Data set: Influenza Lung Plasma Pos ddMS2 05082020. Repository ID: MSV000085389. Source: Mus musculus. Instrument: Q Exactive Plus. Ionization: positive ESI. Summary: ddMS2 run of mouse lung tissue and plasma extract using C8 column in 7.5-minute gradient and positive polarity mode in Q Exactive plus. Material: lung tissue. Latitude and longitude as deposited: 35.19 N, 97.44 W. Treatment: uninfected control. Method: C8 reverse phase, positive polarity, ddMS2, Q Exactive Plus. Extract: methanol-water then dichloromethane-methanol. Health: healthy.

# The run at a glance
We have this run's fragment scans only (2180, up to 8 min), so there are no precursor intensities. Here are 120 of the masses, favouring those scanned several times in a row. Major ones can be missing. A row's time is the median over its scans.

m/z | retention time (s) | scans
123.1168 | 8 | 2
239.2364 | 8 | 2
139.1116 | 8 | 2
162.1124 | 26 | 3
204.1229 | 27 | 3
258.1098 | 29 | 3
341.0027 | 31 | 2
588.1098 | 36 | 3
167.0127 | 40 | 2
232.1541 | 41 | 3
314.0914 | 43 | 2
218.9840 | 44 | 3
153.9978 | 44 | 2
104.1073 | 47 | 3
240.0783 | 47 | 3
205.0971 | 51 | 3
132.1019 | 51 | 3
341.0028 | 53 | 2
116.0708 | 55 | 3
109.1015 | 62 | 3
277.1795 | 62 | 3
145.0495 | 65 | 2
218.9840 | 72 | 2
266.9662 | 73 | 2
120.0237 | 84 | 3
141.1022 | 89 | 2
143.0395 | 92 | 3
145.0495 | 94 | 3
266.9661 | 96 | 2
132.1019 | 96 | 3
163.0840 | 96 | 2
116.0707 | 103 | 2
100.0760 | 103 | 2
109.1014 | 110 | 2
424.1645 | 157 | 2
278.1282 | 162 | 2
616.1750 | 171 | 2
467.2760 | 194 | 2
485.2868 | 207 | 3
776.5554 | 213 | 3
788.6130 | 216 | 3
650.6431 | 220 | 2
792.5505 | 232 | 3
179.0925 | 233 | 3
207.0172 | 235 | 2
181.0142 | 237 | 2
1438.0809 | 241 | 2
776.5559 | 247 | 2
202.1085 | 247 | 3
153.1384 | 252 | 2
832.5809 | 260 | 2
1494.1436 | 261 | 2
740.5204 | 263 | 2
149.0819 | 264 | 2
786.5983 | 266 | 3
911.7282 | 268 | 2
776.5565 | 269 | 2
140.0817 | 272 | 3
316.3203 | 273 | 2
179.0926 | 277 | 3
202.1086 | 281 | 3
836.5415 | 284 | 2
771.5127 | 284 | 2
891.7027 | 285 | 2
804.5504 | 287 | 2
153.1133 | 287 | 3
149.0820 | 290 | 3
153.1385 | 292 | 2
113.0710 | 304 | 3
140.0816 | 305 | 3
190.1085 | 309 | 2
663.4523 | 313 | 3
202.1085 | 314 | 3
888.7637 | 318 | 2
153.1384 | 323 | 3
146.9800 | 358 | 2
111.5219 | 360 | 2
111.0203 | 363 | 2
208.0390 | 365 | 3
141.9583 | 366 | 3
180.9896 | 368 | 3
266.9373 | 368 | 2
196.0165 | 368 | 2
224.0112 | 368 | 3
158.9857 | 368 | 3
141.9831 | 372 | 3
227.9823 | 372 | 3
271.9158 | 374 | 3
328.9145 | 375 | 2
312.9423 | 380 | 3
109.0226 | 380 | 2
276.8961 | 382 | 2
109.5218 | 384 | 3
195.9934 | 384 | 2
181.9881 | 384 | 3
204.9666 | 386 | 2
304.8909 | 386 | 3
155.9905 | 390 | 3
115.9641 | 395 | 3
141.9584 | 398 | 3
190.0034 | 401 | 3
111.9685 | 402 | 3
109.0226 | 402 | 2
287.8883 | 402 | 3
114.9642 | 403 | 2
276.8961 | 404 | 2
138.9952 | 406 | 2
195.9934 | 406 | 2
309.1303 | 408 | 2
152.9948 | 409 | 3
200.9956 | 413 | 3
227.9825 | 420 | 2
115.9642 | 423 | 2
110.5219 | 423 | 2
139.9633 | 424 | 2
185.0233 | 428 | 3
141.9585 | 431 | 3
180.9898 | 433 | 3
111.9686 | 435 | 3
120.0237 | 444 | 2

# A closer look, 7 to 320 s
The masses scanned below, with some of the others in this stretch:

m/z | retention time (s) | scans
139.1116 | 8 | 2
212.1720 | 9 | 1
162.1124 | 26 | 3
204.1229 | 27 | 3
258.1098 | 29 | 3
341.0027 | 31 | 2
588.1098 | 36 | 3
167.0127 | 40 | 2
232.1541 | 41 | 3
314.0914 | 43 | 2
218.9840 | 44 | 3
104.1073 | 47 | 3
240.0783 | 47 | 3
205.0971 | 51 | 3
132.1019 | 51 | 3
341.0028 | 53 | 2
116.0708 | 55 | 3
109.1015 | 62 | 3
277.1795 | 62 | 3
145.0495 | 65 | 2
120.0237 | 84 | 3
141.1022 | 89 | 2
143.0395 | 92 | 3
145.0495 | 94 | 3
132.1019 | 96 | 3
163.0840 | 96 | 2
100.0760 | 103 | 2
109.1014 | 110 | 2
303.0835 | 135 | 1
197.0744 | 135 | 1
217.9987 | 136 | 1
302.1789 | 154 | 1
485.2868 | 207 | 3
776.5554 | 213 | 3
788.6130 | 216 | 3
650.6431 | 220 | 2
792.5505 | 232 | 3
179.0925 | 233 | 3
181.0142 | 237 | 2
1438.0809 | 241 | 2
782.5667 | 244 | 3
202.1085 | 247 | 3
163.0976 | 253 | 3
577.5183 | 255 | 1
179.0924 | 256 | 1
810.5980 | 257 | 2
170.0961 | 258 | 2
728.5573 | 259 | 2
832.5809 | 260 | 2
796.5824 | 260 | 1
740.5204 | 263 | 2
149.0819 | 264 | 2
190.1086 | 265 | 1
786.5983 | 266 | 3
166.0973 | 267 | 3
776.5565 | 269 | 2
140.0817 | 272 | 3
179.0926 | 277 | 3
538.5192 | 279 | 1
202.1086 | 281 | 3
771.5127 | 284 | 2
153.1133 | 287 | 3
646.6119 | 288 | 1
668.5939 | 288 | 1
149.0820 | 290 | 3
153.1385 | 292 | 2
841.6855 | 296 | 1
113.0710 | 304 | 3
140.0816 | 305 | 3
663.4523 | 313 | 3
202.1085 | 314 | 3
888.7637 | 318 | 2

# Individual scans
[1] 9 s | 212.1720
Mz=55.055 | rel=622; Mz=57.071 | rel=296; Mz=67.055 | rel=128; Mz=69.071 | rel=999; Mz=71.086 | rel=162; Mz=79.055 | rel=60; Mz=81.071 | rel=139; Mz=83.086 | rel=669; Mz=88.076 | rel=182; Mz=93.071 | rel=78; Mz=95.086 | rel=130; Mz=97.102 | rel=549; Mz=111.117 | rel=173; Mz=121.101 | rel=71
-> Low-mass fragments fit 88.076 C4H10NO+.

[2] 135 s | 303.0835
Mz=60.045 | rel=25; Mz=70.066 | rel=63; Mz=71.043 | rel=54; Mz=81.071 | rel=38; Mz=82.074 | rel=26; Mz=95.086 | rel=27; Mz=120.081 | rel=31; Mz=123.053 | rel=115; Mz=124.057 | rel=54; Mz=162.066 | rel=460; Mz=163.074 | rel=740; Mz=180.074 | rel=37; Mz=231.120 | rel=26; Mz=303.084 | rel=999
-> Precursor loses C2H8NO4P to 162.066. Low-mass fragments fit 81.071 C6H9+, 70.066 C4H8N+.

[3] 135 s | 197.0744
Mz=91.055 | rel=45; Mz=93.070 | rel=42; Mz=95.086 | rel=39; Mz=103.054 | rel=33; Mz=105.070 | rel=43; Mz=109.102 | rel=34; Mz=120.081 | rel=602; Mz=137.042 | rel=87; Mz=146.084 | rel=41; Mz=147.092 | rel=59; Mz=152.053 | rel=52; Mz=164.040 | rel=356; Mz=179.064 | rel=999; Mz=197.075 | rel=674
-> Ranked ion formulas (unconfirmed): C9H13N2OS+ 0.82. The first would be C9H12N2OS as [M+H]+. Under C9H13N2OS+: fragment formulas: 179.064 C9H11N2S+, 152.053 C8H10NS+, 147.092 C9H11N2+, 137.042 C8H9S+, 120.081 C8H10N+, 105.070 C8H9+, 93.070 C7H9+, 91.055 C7H7+. Precursor loses H2O to 179.064.

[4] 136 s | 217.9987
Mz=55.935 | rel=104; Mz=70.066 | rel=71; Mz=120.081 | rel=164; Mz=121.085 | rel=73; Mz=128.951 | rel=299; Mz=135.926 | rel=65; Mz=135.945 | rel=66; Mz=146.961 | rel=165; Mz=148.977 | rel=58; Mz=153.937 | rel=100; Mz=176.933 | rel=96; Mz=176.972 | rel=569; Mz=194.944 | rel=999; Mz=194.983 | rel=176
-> Reads as inorganic or metal-containing ion.

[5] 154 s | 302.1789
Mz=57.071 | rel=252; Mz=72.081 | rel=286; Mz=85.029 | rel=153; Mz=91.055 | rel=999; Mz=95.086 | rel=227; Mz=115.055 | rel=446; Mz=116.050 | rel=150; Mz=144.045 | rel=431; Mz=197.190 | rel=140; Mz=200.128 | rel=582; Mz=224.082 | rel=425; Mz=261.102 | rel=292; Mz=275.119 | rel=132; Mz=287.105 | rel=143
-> Ranked ion formulas (unconfirmed): C15H28NO3S+ 0.33. Low-mass fragments fit 95.086 C7H11+, 91.055 C7H7+, 85.029 C4H5O2+, 72.081 C4H10N+, 57.071 C4H9+. Possible markers: 91.055 (benzyl or tropylium).

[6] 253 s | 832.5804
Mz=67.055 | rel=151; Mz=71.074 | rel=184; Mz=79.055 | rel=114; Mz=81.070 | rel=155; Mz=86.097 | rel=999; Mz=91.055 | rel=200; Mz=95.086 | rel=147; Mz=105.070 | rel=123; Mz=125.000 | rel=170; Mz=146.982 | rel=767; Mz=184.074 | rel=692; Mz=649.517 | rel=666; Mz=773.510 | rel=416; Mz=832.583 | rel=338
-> Tentative composition C46H84NNaO8P+. Likely class: Glycerophospholipids.
Fragment ions: 67.055 = C5H7+; 79.055 = C6H7+; 81.070 = C6H9+; 86.097 = C5H12N+; 91.055 = C7H7+; 95.086 = C7H11+; 105.070 = C8H9+; 146.982 = C2H5NaO4P+; 773.510 = C43H75NaO8P+ loss of C3H9N; 832.583 = C46H84NNaO8P+ (precursor)

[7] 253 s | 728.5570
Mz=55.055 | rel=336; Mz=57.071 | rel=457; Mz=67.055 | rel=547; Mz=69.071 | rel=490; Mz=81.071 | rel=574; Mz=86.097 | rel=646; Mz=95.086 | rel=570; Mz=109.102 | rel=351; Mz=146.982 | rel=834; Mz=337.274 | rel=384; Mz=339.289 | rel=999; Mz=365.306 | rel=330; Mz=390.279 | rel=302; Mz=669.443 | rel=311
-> Composition C41H79NO7P+; not identified further.
Fragment ions: 55.055 = C4H7+; 57.071 = C4H9+; 67.055 = C5H7+; 69.071 = C5H9+; 81.071 = C6H9+; 86.097 = C5H12N+; 95.086 = C7H11+; 109.102 = C8H13+; 337.274 = C21H37O3+; 339.289 = C21H39O3+; 365.306 = C23H41O3+; 390.279 = C20H41NO4P+

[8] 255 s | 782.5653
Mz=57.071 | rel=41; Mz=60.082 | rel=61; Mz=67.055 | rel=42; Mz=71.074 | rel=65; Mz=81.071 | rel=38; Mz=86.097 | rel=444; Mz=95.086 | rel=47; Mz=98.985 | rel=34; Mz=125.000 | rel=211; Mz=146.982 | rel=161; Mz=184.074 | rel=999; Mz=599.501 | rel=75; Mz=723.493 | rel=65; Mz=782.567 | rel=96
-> Composition C42H82NNaO8P+; not identified further. Likely class: Glycerophospholipids.
Fragment ions: 57.071 = C4H9+; 60.082 = C3H10N+; 67.055 = C5H7+; 86.097 = C5H12N+; 95.086 = C7H11+; 146.982 = C2H5NaO4P+; 782.567 = C42H82NNaO8P+ (precursor)

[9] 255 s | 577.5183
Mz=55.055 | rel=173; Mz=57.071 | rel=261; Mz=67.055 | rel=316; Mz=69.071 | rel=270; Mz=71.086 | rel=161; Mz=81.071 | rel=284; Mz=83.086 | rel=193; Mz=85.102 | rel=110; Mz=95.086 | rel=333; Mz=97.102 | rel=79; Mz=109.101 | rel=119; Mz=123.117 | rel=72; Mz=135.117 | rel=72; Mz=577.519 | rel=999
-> Composition C37H69O4+; not identified further. Likely class: Glycerolipids.
Fragment ions: 55.055 = C4H7+; 57.071 = C4H9+; 67.055 = C5H7+; 69.071 = C5H9+; 71.086 = C5H11+; 81.071 = C6H9+; 83.086 = C6H11+; 85.102 = C6H13+; 95.086 = C7H11+; 97.102 = C7H13+; 109.101 = C8H13+; 123.117 = C9H15+; 135.117 = C10H15+; 577.519 = C37H69O4+ (precursor)

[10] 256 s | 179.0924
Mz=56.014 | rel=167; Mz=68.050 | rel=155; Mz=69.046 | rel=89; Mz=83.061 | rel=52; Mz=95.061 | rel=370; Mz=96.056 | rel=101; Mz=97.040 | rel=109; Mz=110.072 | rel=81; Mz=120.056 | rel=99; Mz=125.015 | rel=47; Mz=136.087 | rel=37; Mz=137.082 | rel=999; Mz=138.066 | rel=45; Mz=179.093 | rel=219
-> Composition C8H11N4O+; not identified further. Likely class: Azoles.
Fragment ions: 56.014 = C2H2NO+; 68.050 = C4H6N+; 69.046 = C3H5N2+; 83.061 = C4H7N2+ loss of C4H4N2O; 95.061 = C5H7N2+ loss of C3H4N2O; 96.056 = C4H6N3+ loss of C4H5NO; 97.040 = C4H5N2O+ loss of C4H6N2; 110.072 = C5H8N3+ loss of C3H3NO; 120.056 = C6H6N3+ loss of C2H5NO; 137.082 = C6H9N4+ loss of C2H2O; 138.066 = C6H8N3O+ loss of C2H3N; 179.093 = C8H11N4O+ (precursor)

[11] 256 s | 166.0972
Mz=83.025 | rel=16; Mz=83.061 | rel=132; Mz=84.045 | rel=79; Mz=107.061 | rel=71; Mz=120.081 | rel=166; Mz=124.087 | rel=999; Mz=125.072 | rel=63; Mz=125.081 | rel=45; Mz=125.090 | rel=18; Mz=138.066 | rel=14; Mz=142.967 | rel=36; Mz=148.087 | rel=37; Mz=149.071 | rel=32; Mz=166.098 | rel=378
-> Likely formula C8H11N3O ([M+H]+, ion C8H12N3O+).
Fragment ions: 83.061 = C4H7N2+ loss of C4H5NO; 84.045 = C4H6NO+ loss of C4H6N2; 107.061 = C6H7N2+ loss of C2H5NO; 124.087 = C6H10N3+ loss of C2H2O; 125.072 = C6H9N2O+ loss of C2H3N; 166.098 = C8H12N3O+ (precursor)

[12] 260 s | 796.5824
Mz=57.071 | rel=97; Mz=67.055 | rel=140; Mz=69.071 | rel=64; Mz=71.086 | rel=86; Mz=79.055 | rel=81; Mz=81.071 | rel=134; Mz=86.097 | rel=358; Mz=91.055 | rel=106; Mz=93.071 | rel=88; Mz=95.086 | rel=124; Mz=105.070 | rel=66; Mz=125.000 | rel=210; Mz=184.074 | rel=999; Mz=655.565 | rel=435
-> Composition C45H83NO8P+; not identified further.
Fragment ions: 57.071 = C4H9+; 67.055 = C5H7+; 69.071 = C5H9+; 71.086 = C5H11+; 79.055 = C6H7+; 81.071 = C6H9+; 86.097 = C5H12N+; 91.055 = C7H7+; 93.071 = C7H9+; 95.086 = C7H11+; 105.070 = C8H9+; 125.000 = C2H6O4P+; 184.074 = C5H15NO4P+

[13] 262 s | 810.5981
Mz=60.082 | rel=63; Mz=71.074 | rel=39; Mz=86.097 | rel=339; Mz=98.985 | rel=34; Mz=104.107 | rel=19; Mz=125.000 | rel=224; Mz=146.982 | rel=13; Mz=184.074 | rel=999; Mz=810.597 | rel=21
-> Level 3: PC 38:4 | C46H84NO8P | [M+H]+.
Fragment ions: 60.082 = C3H10N+; 86.097 = C5H12N+; 125.000 = C2H6O4P+; 184.074 = C5H15NO4P+; 810.597 = C46H85NO8P+ (precursor)

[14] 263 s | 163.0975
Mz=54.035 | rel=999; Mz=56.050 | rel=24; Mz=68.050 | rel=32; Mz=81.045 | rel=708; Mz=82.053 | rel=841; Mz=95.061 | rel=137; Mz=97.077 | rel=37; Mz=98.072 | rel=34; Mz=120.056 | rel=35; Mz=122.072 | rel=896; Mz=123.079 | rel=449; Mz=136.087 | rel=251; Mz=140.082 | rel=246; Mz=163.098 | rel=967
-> Composition C8H11N4+; not identified further.
Fragment ions: 54.035 = C3H4N+; 81.045 = C4H5N2+ loss of C4H6N2; 95.061 = C5H7N2+ loss of C3H4N2; 122.072 = C6H8N3+ loss of C2H3N; 123.079 = C6H9N3+•; 136.087 = C7H10N3+ loss of HCN; 163.098 = C8H11N4+ (precursor)

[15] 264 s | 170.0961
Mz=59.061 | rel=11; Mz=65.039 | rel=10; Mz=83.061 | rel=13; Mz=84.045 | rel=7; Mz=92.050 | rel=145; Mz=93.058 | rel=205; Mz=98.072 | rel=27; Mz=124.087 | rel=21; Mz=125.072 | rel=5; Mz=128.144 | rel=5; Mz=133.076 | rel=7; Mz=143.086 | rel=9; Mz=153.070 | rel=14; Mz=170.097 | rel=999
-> Composition C12H12N+; not identified further. Likely class: Benzene and substituted derivatives.
Fragment ions: 65.039 = C5H5+; 92.050 = C6H6N+ loss of C6H6; 93.058 = C6H7N+•; 143.086 = C11H11+ loss of HCN; 153.070 = C12H9+ loss of NH3; 170.097 = C12H12N+ (precursor)

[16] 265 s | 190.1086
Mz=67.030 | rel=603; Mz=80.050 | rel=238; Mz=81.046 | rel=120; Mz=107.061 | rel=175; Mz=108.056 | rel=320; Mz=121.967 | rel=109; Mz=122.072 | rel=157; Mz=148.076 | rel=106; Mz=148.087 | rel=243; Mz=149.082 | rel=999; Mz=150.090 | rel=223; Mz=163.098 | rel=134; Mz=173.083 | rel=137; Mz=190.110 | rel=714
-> Composition C9H12N5+; not identified further.
Fragment ions: 67.030 = C3H3N2+; 80.050 = C5H6N+; 81.046 = C4H5N2+; 107.061 = C6H7N2+ loss of C3H5N3; 108.056 = C5H6N3+ loss of C4H6N2; 122.072 = C6H8N3+ loss of C3H4N2; 148.076 = C7H8N4+•; 148.087 = C8H10N3+ loss of CH2N2; 149.082 = C7H9N4+ loss of C2H3N; 150.090 = C7H10N4+•; 163.098 = C8H11N4+ loss of HCN; 173.083 = C9H9N4+ loss of NH3; 190.110 = C9H12N5+ (precursor)

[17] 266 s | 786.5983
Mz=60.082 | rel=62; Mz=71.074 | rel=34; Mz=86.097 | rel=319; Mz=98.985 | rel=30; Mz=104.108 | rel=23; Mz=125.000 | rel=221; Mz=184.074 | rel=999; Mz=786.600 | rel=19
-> phosphatidylcholine; PC 36:2; C44H84NO8P; [M+H]+.
Fragment ions: 60.082 = C3H10N+; 86.097 = C5H12N+; 125.000 = C2H6O4P+; 184.074 = C5H15NO4P+; 786.600 = C44H85NO8P+ (precursor)

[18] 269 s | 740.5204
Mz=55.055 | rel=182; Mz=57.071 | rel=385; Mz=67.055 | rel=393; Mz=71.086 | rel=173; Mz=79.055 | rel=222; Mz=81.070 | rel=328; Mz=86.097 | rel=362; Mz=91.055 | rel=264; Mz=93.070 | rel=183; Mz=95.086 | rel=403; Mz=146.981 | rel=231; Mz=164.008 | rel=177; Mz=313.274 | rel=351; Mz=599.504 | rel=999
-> Composition C41H75NO8P+; not identified further. Likely class: Glycerophospholipids.
Fragment ions: 55.055 = C4H7+; 57.071 = C4H9+; 67.055 = C5H7+; 71.086 = C5H11+; 79.055 = C6H7+; 81.070 = C6H9+; 86.097 = C5H12N+; 91.055 = C7H7+; 93.070 = C7H9+; 95.086 = C7H11+; 313.274 = C19H37O3+; 599.504 = C39H67O4+

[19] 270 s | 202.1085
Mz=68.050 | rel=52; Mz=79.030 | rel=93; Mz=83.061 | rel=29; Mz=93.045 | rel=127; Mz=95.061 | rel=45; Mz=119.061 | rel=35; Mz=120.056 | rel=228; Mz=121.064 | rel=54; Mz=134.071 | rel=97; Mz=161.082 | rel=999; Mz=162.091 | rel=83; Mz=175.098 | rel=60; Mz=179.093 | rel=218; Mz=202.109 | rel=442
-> Composition C10H12N5+; not identified further.
Fragment ions: 68.050 = C4H6N+; 79.030 = C4H3N2+; 93.045 = C5H5N2+; 95.061 = C5H7N2+; 120.056 = C6H6N3+ loss of C4H6N2; 134.071 = C7H8N3+ loss of C3H4N2; 161.082 = C8H9N4+ loss of C2H3N; 175.098 = C9H11N4+ loss of HCN; 202.109 = C10H12N5+ (precursor)

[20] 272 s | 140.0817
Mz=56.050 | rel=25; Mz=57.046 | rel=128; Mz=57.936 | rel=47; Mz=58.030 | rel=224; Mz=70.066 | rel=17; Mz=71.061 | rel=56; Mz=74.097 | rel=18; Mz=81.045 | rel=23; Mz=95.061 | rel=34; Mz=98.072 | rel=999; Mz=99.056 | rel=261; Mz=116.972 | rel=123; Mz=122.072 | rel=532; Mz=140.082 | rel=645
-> Composition C6H10N3O+; not identified further.
Fragment ions: 57.046 = C2H5N2+ loss of C4H5NO; 58.030 = C2H4NO+ loss of C4H6N2; 71.061 = C3H7N2+ loss of C3H3NO; 98.072 = C4H8N3+ loss of C2H2O; 99.056 = C4H7N2O+ loss of C2H3N; 122.072 = C6H8N3+ loss of H2O; 140.082 = C6H10N3O+ (precursor)

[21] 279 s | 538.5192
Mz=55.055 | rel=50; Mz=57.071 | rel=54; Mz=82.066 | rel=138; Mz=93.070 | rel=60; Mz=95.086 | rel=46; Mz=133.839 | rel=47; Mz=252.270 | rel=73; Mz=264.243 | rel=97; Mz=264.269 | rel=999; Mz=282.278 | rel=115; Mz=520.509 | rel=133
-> Cer 18:1;O2/16:0, C34H67NO3, [M+H]+ (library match). (ceramide).
Fragment ions: 57.071 = C4H9+; 82.066 = C5H8N+; 93.070 = C7H9+; 95.086 = C7H11+; 252.270 = C17H34N+; 264.269 = C18H34N+

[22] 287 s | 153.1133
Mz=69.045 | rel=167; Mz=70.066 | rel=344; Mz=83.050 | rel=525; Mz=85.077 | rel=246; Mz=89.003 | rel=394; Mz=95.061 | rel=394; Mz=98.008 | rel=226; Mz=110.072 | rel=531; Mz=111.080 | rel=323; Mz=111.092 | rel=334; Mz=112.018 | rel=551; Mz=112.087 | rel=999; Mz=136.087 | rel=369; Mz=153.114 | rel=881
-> Composition C7H13N4+; not identified further.
Fragment ions: 69.045 = C3H5N2+ loss of C4H8N2; 70.066 = C4H8N+ loss of C3H5N3; 85.077 = C4H9N2+ loss of C3H4N2; 95.061 = C5H7N2+ loss of C2H6N2; 110.072 = C5H8N3+ loss of C2H5N; 111.092 = C6H11N2+ loss of CH2N2; 112.087 = C5H10N3+ loss of C2H3N; 136.087 = C7H10N3+ loss of NH3; 153.114 = C7H13N4+ (precursor)

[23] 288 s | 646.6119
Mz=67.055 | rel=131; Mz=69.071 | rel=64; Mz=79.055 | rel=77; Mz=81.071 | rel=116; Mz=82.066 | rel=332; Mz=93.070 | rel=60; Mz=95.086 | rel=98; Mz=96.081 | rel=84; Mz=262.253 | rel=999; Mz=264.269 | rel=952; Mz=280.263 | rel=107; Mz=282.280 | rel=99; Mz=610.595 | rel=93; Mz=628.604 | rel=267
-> Level 3: Cer 42:3;O2 | C42H79NO3 | [M+H]+.
Fragment ions: 67.055 = C5H7+; 69.071 = C5H9+; 79.055 = C6H7+; 81.071 = C6H9+; 82.066 = C5H8N+; 93.070 = C7H9+; 95.086 = C7H11+; 96.081 = C6H10N+; 262.253 = C18H32N+; 264.269 = C18H34N+; 282.280 = C18H36NO+; 610.595 = C42H76NO+ loss of 2 H2O; 628.604 = C42H78NO2+ loss of H2O

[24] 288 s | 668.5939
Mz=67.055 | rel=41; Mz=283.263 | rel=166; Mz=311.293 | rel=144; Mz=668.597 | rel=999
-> Appears at about the same time as scan 23, and the two masses fit one molecule, C42H79NO3, as [M+H]+ there and [M+Na]+ here. [M+Na]+ of Cer 42:3;O2, C42H79NO3. Another ion of the same compound would help confirm this.
Fragment ions: 67.055 = C5H7+; 283.263 = C18H35O2+; 668.597 = C42H79NNaO3+ (precursor)

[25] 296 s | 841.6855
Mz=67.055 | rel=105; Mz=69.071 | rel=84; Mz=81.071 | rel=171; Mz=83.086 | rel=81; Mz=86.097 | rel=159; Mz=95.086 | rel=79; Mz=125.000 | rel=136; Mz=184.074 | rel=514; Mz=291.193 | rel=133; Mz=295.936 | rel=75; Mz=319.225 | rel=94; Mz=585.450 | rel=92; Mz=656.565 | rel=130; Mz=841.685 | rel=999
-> Low-mass fragments fit 95.086 C7H11+, 86.097 C5H12N+, 83.086 C6H11+, 81.071 C6H9+, 69.071 C5H9+, 67.055 C5H7+.

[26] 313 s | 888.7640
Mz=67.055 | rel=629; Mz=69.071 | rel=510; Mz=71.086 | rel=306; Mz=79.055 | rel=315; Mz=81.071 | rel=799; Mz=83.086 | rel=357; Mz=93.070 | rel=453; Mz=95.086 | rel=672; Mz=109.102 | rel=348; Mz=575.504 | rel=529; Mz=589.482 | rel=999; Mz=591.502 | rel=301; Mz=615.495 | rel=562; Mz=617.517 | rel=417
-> Composition C55H102NO7+; not identified further. Likely class: Glycerolipids.
Fragment ions: 67.055 = C5H7+; 69.071 = C5H9+; 71.086 = C5H11+; 79.055 = C6H7+; 81.071 = C6H9+; 83.086 = C6H11+; 93.070 = C7H9+; 95.086 = C7H11+; 109.102 = C8H13+; 575.504 = C37H67O4+; 591.502 = C37H67O5+; 617.517 = C39H69O5+

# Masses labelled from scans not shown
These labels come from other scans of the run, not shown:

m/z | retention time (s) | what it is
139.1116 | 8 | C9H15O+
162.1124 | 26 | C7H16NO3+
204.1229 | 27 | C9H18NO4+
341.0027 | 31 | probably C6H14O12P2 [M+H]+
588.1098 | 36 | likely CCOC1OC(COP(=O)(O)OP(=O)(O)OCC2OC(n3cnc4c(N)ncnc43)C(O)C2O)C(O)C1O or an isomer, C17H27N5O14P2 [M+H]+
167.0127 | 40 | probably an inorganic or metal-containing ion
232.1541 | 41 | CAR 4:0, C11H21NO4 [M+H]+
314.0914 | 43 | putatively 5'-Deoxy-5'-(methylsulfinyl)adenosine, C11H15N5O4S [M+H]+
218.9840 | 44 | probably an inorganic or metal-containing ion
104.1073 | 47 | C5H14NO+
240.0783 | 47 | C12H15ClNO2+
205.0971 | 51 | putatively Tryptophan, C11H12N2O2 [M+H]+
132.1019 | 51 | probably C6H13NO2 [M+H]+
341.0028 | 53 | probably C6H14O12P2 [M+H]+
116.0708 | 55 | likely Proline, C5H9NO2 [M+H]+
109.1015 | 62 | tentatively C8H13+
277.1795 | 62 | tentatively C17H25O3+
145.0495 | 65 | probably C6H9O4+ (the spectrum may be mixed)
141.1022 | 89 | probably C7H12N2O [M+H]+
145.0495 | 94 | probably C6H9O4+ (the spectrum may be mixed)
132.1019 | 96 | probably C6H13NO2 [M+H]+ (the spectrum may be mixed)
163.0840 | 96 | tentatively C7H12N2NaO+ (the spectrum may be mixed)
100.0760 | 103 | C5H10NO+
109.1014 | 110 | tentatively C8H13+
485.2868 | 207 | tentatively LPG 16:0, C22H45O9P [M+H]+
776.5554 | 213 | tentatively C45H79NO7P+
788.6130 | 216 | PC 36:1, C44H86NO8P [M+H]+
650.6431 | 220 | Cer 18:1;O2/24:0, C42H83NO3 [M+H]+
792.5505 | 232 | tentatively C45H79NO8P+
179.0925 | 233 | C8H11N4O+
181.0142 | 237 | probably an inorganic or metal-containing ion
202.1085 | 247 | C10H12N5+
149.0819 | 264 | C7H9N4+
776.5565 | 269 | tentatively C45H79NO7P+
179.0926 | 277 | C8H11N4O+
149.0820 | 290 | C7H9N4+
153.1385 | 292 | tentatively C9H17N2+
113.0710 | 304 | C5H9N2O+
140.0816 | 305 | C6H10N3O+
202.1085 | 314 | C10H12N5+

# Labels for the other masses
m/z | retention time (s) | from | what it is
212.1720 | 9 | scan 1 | unknown
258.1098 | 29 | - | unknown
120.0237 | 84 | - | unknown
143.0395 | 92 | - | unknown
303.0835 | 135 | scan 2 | unknown
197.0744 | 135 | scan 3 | unknown
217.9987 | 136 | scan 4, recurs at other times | probably an inorganic or metal-containing ion (perhaps background, or a peak's tail)
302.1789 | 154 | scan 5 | unknown
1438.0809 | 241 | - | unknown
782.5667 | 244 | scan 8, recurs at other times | C42H82NNaO8P+ (perhaps background, or a peak's tail)
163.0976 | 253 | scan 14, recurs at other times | C8H11N4+ (perhaps background, or a peak's tail)
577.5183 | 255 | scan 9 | C37H69O4+
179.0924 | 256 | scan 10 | C8H11N4O+
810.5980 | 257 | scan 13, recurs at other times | PC 38:4, C46H84NO8P [M+H]+ (perhaps background, or a peak's tail)
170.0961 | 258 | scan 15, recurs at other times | C12H12N+ (perhaps background, or a peak's tail)
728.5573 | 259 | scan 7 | C41H79NO7P+
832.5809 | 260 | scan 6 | tentatively C46H84NNaO8P+
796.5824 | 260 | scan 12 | C45H83NO8P+
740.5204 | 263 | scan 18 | C41H75NO8P+
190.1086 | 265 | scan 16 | C9H12N5+
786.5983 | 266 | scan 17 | PC 36:2, C44H84NO8P [M+H]+
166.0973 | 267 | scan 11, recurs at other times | probably C8H11N3O [M+H]+ (perhaps background, or a peak's tail)
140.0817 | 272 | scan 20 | C6H10N3O+
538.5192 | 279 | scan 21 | putatively Cer 18:1;O2/16:0, C34H67NO3 [M+H]+
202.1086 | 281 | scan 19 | C10H12N5+
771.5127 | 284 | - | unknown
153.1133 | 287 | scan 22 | C7H13N4+
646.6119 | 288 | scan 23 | Cer 42:3;O2, C42H79NO3 [M+H]+
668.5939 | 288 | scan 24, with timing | probably [M+Na]+ of the molecule that gives 646.6119 (Cer 42:3;O2)
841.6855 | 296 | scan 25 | unknown
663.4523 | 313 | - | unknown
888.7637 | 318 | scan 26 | C55H102NO7+

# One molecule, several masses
- At 288 s, 2 masses probably come from one molecule, Cer 42:3;O2 (C42H79NO3): 646.6119 [M+H]+ and 668.5939 [M+Na]+.